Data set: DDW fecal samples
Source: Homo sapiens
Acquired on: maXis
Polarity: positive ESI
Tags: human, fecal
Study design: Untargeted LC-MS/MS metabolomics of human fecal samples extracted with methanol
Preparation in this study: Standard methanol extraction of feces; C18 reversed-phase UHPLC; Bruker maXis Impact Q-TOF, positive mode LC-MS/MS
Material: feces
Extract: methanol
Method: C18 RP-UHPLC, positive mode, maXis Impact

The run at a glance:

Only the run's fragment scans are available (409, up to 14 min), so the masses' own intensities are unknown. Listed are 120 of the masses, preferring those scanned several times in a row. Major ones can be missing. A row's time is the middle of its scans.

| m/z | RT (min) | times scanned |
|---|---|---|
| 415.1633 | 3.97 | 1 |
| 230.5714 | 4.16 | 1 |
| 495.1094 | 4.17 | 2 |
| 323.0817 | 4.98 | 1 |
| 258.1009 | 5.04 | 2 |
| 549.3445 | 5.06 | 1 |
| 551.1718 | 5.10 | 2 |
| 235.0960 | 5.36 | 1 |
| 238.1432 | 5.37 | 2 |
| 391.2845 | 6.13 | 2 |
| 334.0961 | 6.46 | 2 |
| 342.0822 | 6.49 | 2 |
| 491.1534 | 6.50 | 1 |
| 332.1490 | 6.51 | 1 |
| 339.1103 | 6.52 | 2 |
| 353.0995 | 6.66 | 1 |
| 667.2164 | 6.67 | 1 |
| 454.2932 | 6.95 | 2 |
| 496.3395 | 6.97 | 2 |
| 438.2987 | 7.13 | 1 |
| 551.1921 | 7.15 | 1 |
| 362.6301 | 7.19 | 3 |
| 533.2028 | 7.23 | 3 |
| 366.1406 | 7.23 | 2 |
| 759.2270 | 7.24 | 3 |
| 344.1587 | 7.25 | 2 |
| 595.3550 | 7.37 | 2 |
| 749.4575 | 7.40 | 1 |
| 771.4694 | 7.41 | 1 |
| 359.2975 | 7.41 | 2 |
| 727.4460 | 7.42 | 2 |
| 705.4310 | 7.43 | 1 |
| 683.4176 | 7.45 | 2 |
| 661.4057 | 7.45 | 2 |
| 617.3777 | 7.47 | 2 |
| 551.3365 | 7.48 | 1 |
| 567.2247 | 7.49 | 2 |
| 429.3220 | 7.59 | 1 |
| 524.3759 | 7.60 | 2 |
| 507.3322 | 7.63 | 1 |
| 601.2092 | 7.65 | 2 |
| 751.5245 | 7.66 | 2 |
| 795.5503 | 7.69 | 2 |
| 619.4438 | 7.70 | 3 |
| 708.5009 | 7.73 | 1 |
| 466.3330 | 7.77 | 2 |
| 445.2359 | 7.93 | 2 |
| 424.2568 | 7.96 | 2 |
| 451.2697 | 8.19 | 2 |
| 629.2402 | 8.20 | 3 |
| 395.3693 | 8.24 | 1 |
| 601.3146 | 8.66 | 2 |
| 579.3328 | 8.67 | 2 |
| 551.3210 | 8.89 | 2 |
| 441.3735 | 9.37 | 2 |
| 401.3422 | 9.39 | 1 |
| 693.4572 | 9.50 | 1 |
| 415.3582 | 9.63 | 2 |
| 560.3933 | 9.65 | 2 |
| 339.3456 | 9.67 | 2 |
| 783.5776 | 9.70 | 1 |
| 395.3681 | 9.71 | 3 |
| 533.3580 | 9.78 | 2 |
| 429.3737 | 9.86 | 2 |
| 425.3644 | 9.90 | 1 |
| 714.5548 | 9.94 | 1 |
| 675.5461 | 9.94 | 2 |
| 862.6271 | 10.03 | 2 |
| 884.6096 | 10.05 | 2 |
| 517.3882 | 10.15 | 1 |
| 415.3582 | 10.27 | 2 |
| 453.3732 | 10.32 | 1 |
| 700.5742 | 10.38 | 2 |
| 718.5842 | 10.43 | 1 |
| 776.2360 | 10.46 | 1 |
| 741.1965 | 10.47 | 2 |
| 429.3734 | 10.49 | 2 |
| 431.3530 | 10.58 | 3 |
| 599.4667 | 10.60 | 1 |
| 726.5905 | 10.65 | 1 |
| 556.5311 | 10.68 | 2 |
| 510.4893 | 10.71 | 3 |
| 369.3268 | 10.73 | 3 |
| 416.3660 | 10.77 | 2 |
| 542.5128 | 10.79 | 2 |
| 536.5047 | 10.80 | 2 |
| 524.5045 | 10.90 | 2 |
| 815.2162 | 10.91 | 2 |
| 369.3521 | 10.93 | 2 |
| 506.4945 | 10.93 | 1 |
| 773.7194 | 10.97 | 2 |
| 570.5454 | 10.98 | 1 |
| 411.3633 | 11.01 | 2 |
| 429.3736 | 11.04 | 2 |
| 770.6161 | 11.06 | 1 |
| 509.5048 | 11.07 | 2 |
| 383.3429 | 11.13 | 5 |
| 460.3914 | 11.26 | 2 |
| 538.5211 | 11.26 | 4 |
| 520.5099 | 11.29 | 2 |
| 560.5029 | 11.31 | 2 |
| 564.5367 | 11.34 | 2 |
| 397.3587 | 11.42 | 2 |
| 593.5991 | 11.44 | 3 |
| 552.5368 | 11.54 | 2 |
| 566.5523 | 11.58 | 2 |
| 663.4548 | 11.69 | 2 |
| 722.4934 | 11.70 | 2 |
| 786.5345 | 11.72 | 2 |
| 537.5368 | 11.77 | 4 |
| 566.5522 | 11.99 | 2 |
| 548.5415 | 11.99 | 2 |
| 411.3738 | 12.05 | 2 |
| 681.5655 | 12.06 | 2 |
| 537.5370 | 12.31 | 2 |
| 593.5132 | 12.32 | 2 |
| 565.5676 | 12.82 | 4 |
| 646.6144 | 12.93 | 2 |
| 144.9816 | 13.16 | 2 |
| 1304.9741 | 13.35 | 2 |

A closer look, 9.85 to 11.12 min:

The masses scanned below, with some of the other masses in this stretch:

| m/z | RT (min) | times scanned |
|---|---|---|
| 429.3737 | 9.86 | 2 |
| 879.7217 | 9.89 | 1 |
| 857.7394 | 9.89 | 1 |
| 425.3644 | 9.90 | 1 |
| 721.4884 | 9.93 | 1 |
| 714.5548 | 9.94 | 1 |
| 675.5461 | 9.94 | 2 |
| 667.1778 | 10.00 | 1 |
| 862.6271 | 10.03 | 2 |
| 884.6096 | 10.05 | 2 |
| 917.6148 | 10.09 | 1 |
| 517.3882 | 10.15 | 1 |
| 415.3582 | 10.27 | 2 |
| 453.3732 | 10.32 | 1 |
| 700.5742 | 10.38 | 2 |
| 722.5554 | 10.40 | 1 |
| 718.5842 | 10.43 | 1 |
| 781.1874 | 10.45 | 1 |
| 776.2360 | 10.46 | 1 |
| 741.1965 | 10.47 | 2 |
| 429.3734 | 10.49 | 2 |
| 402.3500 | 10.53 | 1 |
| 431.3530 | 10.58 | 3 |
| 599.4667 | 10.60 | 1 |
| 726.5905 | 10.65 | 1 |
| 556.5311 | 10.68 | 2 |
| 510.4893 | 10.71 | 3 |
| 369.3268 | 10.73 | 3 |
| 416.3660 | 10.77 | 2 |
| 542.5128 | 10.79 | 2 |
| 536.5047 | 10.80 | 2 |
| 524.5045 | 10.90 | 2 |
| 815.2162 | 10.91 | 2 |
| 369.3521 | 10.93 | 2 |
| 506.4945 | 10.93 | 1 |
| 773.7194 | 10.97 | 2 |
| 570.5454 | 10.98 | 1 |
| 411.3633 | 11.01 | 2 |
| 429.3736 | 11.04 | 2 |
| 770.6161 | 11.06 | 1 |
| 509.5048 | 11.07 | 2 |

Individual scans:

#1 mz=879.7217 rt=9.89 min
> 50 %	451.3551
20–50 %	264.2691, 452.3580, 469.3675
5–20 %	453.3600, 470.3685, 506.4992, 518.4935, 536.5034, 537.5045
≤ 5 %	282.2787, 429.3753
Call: Tentative composition C58H96NaO4+. Estimated probability 0.51.
Peak formulas, by exact mass:
- 429.3753 C29H49O2+

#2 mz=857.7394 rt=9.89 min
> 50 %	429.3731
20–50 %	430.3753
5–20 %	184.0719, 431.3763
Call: Tentative composition C58H97O4+. Estimated probability 0.83. Class: Steroids and steroid derivatives.
Peak formulas, by exact mass:
- 429.3731 C29H49O2+

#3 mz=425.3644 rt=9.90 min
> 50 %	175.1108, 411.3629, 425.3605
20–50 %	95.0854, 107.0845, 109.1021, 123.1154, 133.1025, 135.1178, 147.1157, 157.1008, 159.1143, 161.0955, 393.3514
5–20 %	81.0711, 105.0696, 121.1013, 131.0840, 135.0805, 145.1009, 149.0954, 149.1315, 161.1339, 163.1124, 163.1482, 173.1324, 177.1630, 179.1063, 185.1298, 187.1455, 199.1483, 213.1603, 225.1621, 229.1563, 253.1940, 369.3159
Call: Fragments with one fitting formula: 173.1324 C13H17+, 163.1482 C12H19+, 163.1124 C11H15O+, 157.1008 C12H13+, 145.1009 C11H13+, 135.1178 C10H15+, 121.1013 C9H13+, 109.1021 C8H13+, 105.0696 C8H9+, 95.0854 C7H11+. No confident formula. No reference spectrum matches.

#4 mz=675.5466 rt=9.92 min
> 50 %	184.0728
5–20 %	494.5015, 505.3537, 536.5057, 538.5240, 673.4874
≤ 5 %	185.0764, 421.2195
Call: Fragments are those of a sphingomyelin. Mass fits SM 32:1;O2, C37H75N2O6P, as [M+H]+.
Peak formulas, by exact mass:
- 536.5057 C34H66NO3+ loss of C3H10NO3P
- 184.0728 C5H15NO4P+

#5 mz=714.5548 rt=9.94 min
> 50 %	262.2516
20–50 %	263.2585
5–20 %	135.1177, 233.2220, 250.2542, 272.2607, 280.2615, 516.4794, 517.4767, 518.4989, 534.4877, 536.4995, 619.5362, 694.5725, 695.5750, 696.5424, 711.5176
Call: A weak lead: HexCer 34:2;O3, C40H75NO9, [M+H]+. Estimated probability 0.51.
Peak formulas, by exact mass:
- 696.5424 C40H74NO8+ loss of H2O
- 534.4877 C34H64NO3+ loss of C6H12O6
- 517.4767 C38H61+
- 516.4794 C34H62NO2+ loss of C6H14O7
- 280.2615 C18H34NO+
- 262.2516 C18H32N+
- 250.2542 C17H32N+
- 135.1177 C10H15+

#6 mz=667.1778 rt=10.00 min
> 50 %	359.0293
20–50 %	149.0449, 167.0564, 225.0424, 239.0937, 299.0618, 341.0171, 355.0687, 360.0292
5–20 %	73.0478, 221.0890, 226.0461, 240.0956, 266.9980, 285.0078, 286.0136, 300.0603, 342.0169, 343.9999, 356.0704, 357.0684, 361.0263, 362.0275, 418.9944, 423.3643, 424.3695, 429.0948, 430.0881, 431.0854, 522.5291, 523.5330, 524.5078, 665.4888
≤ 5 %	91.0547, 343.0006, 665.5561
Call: Reads as siloxane background ion. Estimated probability 0.95.

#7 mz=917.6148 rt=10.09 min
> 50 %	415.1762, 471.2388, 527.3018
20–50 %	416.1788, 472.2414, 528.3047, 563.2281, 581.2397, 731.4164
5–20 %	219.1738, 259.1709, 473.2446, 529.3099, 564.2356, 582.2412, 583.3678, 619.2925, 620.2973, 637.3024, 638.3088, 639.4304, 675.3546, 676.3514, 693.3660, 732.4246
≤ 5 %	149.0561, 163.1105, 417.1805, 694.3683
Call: [M+H]+ of C56H84O10; best candidate, uncertain: CC(C)(C)c1cc(CCC(=O)OCC(CO)(COC(=O)CCc2cc(C(C)(C)C)c(O)c(C(C)(C)C)c2)COC(=O)CCc2cc(C(C)(C)C)c(O)c(C(C)(C)C)c2)cc(C(C)(C)C)c1O. This scan alone may not settle the call. Estimated probability 0.68.
Ranked candidates for C56H84O10 [M+H]+:
- CC(C)(C)c1cc(CCC(=O)OCC(CO)(COC(=O)CCc2cc(C(C)(C)C)c(O)c(C(C)(C)C)c2)COC(=O)CCc2cc(C(C)(C)C)c(O)c(C(C)(C)C)c2)cc(C(C)(C)C)c1O (0.68)
- something else (0.32)
Peak formulas, by exact mass:
- 731.4164 C44H59O9+ loss of C12H26O
- 693.3660 C40H53O10+
- 675.3546 C40H51O9+
- 637.3024 C36H45O10+
- 619.2925 C36H43O9+
- 581.2397 C32H37O10+
- 563.2281 C32H35O9+
- 527.3018 C31H43O7+
- 471.2388 C27H35O7+
- 415.1762 C23H27O7+
- 259.1709 C17H23O2+
- 219.1738 C15H23O+

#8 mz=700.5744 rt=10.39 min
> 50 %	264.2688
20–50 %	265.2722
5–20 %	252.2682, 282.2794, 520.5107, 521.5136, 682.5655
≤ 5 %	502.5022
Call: The fragments point to hexosylceramide: HexCer 18:1;O2/16:0, C40H77NO8, [M+H]+. Double-bond positions are not determined.
Peak formulas, by exact mass:
- 682.5655 C40H76NO7+ loss of H2O
- 520.5107 C34H66NO2+ loss of C6H12O6
- 282.2794 C18H36NO+
- 264.2688 C18H34N+
- 252.2682 C17H34N+

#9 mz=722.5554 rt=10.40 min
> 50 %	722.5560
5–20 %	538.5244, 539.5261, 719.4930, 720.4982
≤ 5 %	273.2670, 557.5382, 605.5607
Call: Comes out with scan 8, and the two masses fit one molecule, C40H77NO8, as [M+H]+ there and [M+Na]+ here. So this ion is probably C40H77NNaO8+.

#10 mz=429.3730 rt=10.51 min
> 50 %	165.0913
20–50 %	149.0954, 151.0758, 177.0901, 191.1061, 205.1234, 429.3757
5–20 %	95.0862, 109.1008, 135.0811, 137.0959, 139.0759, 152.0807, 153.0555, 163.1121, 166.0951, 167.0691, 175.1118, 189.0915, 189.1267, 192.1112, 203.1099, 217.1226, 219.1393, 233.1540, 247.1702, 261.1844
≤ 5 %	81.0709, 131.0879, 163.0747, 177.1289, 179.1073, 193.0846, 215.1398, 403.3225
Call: Tentative composition C29H49O2+. Estimated probability 0.58.
Peak formulas, by exact mass:
- 429.3757 C29H49O2+ (precursor)
- 261.1844 C17H25O2+ loss of C12H24
- 247.1702 C16H23O2+ loss of C13H26
- 233.1540 C15H21O2+ loss of C14H28
- 219.1393 C14H19O2+
- 217.1226 C14H17O2+
- 205.1234 C13H17O2+
- 191.1061 C12H15O2+
- 189.1267 C13H17O+
- 189.0915 C12H13O2+
- 179.1073 C11H15O2+
- 177.0901 C11H13O2+
- 175.1118 C12H15O+
- 165.0913 C10H13O2+
- 163.1121 C11H15O+
- 163.0747 C10H11O2+
- 151.0758 C9H11O2+
- 149.0954 C10H13O+
- 139.0759 C8H11O2+
- 137.0959 C9H13O+
- 135.0811 C9H11O+
- 109.1008 C8H13+
- 95.0862 C7H11+
- 81.0709 C6H9+

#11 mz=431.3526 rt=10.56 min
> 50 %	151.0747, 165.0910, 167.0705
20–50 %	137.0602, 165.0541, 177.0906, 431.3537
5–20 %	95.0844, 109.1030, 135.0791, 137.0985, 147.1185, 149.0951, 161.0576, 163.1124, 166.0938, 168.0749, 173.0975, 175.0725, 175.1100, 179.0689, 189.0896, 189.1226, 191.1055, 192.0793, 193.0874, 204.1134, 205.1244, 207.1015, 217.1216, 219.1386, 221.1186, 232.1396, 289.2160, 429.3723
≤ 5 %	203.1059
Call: Tentative composition C28H47O3+. Estimated probability 0.72.
Ranked candidates for C28H46O3 [M+H]+:
- CC1=C(C)C2=C(CCC(C)(CCCC(C)CCCC(C)CCCC(C)C)O2)C(=O)C1=O (0.11)
- CC(=CCC1=C(O)C(C)=C(C)C(=O)C1=O)CCCC(C)CCCC(C)CCCC(C)C (0.06)
- Cc1c(O)cc2c(c1C)OC(C)(CCCC(C)CCCC(C)CCCC(C)C)CC2=O (0.05)
- Cc1c(O)cc2c(c1C=O)OC(C)(CCCC(C)CCCC(C)CCCC(C)C)CC2 (0.03)
- something else (0.75)
Peak formulas, by exact mass:
- 431.3537 C28H47O3+ (precursor)
- 289.2160 C19H29O2+ loss of C9H18O
- 221.1186 C13H17O3+
- 219.1386 C14H19O2+
- 217.1216 C14H17O2+
- 207.1015 C12H15O3+
- 203.1059 C13H15O2+
- 191.1055 C12H15O2+
- 177.0906 C11H13O2+
- 167.0705 C9H11O3+
- 165.0910 C10H13O2+
- 165.0541 C9H9O3+
- 163.1124 C11H15O+
- 151.0747 C9H11O2+
- 149.0951 C10H13O+
- 137.0602 C8H9O2+
- 95.0844 C7H11+

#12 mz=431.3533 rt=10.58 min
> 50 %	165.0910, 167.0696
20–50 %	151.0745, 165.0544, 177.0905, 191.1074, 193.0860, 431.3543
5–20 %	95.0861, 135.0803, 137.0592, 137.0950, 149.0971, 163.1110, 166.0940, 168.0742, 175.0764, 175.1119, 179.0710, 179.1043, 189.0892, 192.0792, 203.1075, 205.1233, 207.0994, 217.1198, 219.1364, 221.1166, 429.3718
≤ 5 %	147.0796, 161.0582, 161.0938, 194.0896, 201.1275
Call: C28H47O3+; most likely C28H46O3 as [M+H]+. No structure assigned. Estimated probability 0.70.
Ranked candidates for C28H46O3 [M+H]+:
- CC1=C(C)C2=C(CCC(C)(CCCC(C)CCCC(C)CCCC(C)C)O2)C(=O)C1=O (0.11)
- CC(=CCC1=C(O)C(C)=C(C)C(=O)C1=O)CCCC(C)CCCC(C)CCCC(C)C (0.06)
- Cc1c(O)cc2c(c1C)OC(C)(CCCC(C)CCCC(C)CCCC(C)C)CC2=O (0.05)
- Cc1c(O)cc2c(c1C=O)OC(C)(CCCC(C)CCCC(C)CCCC(C)C)CC2 (0.03)
- something else (0.75)
Peak formulas, by exact mass:
- 431.3543 C28H47O3+ (precursor)
- 221.1166 C13H17O3+
- 219.1364 C14H19O2+
- 205.1233 C13H17O2+
- 203.1075 C13H15O2+
- 201.1275 C14H17O+
- 193.0860 C11H13O3+
- 191.1074 C12H15O2+
- 179.0710 C10H11O3+
- 177.0905 C11H13O2+
- 175.1119 C12H15O+
- 175.0764 C11H11O2+
- 167.0696 C9H11O3+
- 165.0910 C10H13O2+
- 165.0544 C9H9O3+
- 163.1110 C11H15O+
- 151.0745 C9H11O2+
- 149.0971 C10H13O+
- 147.0796 C10H11O+
- 137.0950 C9H13O+
- 137.0592 C8H9O2+
- 135.0803 C9H11O+
- 95.0861 C7H11+

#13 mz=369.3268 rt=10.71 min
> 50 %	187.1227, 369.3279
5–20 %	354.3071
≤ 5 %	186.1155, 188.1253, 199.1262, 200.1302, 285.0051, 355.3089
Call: Tentative composition C25H41N2+. Estimated probability 0.80.
Peak formulas, by exact mass:
- 369.3279 C25H41N2+ (precursor)
- 187.1227 C12H15N2+ loss of C13H26

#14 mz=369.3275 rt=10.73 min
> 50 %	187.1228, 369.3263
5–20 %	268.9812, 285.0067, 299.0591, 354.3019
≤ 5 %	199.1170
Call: Tentative composition C25H41N2+. This scan alone may not settle the call. Estimated probability 0.79.
Peak formulas, by exact mass:
- 369.3263 C25H41N2+ (precursor)
- 354.3019 C24H38N2+•
- 187.1228 C12H15N2+ loss of C13H26

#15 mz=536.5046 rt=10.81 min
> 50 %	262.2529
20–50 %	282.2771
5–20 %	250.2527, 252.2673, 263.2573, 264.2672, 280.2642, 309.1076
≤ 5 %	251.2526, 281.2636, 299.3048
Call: A weak lead: Cer 34:2;O2, C34H65NO3, [M+H]+. Estimated probability 0.53.
Peak formulas, by exact mass:
- 280.2642 C18H34NO+
- 264.2672 C18H34N+
- 262.2529 C18H32N+
- 252.2673 C17H34N+
- 250.2527 C17H32N+

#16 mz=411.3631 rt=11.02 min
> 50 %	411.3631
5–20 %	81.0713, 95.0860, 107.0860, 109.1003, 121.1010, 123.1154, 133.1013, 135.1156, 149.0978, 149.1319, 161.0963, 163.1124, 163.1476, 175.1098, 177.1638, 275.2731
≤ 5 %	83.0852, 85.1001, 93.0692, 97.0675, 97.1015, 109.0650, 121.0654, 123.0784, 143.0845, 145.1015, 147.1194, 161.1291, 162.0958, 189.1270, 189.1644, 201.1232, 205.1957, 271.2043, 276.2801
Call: The ion is C29H47O+. Estimated probability 1.00. Class: Steroids and steroid derivatives.
Ranked candidates for C29H46O [M+H]+:
- Stigmasta-4,6-dien-3-one, CCC(CCC(C)C1CCC2C3C=CC4=CC(=O)CCC4(C)C3CCC12C)C(C)C (0.36)
- Stigmasta-3,5-dien-7-one, CCC(CCC(C)C1CCC2C3C(=O)C=C4C=CCCC4(C)C3CCC12C)C(C)C (0.06)
- something else (0.58)
Peak formulas, by exact mass:
- 411.3631 C29H47O+ (precursor)
- 275.2731 C20H35+ loss of C9H12O
- 271.2043 C19H27O+ loss of C10H20
- 205.1957 C15H25+
- 189.1644 C14H21+
- 189.1270 C13H17O+
- 177.1638 C13H21+
- 163.1476 C12H19+
- 163.1124 C11H15O+
- 161.0963 C11H13O+
- 149.1319 C11H17+
- 145.1015 C11H13+
- 143.0845 C11H11+
- 133.1013 C10H13+
- 121.1010 C9H13+
- 121.0654 C8H9O+
- 109.1003 C8H13+
- 109.0650 C7H9O+
- 107.0860 C8H11+
- 97.1015 C7H13+
- 95.0860 C7H11+
- 93.0692 C7H9+
- 85.1001 C6H13+
- 83.0852 C6H11+

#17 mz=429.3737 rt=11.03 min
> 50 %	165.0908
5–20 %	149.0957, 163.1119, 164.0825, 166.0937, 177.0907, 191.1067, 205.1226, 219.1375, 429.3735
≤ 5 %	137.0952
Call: C29H49O2+; most likely C29H48O2 as [M+H]+. No structure assigned. Estimated probability 0.74. Class: Prenol lipids.
Peak formulas, by exact mass:
- 429.3735 C29H49O2+ (precursor)
- 219.1375 C14H19O2+
- 205.1226 C13H17O2+
- 191.1067 C12H15O2+
- 177.0907 C11H13O2+
- 165.0908 C10H13O2+
- 164.0825 C10H12O2+•
- 163.1119 C11H15O+
- 149.0957 C10H13O+
- 137.0952 C9H13O+

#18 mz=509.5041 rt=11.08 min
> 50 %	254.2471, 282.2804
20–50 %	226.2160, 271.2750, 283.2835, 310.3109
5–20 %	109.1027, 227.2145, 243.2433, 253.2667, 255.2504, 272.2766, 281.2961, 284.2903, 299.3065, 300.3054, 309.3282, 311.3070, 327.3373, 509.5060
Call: Tentatively N-[2-(tetradecanoylamino)ethyl]hexadecanamide, CCCCCCCCCCCCCCCC(=O)NCCNC(=O)CCCCCCCCCCCCC or a related isomer (C32H64N2O2, [M+H]+). Estimated probability 0.50. Class: Fatty Acyls.
Peak formulas, by exact mass:
- 509.5060 C32H65N2O2+ (precursor)
- 327.3373 C20H43N2O+ loss of C12H22O
- 311.3070 C19H39N2O+ loss of C13H26O
- 310.3109 C20H40NO+ loss of C12H25NO
- 309.3282 C20H41N2+
- 299.3065 C18H39N2O+
- 282.2804 C18H36NO+
- 281.2961 C18H37N2+
- 271.2750 C16H35N2O+
- 254.2471 C16H32NO+
- 243.2433 C14H31N2O+
- 226.2160 C14H28NO+

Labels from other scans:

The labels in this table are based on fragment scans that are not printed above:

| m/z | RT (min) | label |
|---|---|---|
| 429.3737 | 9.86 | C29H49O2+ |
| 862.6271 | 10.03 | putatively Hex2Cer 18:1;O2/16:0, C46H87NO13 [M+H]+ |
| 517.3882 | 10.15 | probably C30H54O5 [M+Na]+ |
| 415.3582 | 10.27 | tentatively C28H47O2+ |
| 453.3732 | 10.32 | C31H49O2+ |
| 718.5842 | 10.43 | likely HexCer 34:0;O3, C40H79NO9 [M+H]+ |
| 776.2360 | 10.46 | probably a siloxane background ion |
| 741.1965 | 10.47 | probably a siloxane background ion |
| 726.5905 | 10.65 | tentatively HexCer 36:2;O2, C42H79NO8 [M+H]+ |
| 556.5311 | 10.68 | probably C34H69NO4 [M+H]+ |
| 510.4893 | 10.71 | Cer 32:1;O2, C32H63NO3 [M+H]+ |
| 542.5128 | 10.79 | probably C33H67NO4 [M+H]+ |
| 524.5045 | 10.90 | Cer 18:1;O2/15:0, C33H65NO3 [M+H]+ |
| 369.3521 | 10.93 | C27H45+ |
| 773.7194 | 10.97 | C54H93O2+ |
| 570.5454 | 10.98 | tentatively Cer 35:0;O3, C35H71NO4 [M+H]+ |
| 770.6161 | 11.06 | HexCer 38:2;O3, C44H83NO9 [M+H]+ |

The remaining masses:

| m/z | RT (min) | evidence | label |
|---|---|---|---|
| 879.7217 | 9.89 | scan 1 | tentatively C58H96NaO4+ |
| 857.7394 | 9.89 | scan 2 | tentatively C58H97O4+ |
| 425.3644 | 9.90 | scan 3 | unlabelled |
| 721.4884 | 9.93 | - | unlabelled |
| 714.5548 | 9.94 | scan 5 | tentatively HexCer 34:2;O3, C40H75NO9 [M+H]+ |
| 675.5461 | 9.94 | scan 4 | SM 32:1;O2, C37H75N2O6P [M+H]+ |
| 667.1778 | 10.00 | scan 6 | probably a siloxane background ion |
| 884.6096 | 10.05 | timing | probably [M+Na]+ of the molecule that gives 862.6271 (putatively Hex2Cer 18:1;O2/16:0) |
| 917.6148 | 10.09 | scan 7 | tentatively CC(C)(C)c1cc(CCC(=O)OCC(CO)(COC(=O)CCc2cc(C(C)(C)C)c(O)c(C(C)(C)C)c2)COC(=O)CCc2cc(C(C)(C)C)c(O)c(C(C)(C)C)c2)cc(C(C)(C)C)c1O, C56H84O10 [M+H]+, usually a lab contaminant |
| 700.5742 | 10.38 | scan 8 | HexCer 18:1;O2/16:0, C40H77NO8 [M+H]+ |
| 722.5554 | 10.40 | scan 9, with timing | probably [M+Na]+ of the molecule that gives 700.5742 (HexCer 18:1;O2/16:0) |
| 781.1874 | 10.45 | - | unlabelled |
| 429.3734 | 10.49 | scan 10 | tentatively C29H49O2+ |
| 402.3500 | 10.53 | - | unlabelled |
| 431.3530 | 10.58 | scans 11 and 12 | probably C28H46O3 [M+H]+ |
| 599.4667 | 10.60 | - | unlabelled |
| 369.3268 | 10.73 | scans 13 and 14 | tentatively C25H41N2+ |
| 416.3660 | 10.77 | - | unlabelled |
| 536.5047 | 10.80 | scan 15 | tentatively Cer 34:2;O2, C34H65NO3 [M+H]+ |
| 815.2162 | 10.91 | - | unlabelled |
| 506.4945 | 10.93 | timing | probably [M+H-H2O]+ of the molecule that gives 524.5045 (Cer 18:1;O2/15:0) |
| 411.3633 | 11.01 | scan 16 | C29H47O+ |
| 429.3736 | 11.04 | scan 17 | probably C29H48O2 [M+H]+ |
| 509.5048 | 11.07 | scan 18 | tentatively N-[2-(tetradecanoylamino)ethyl]hexadecanamide or an isomer, C32H64N2O2 [M+H]+, usually a lab contaminant |

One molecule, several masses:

- At 10.03 min, 2 masses probably come from one molecule, putatively Hex2Cer 18:1;O2/16:0 (C46H87NO13): 862.6271 [M+H]+ and 884.6096 [M+Na]+.
- At 10.38 min, 2 masses probably come from one molecule, HexCer 18:1;O2/16:0 (C40H77NO8): 700.5742 [M+H]+ and 722.5554 [M+Na]+.
- At 10.90 min, 2 masses probably come from one molecule, Cer 18:1;O2/15:0 (C33H65NO3): 524.5045 [M+H]+ and 506.4945 [M+H-H2O]+.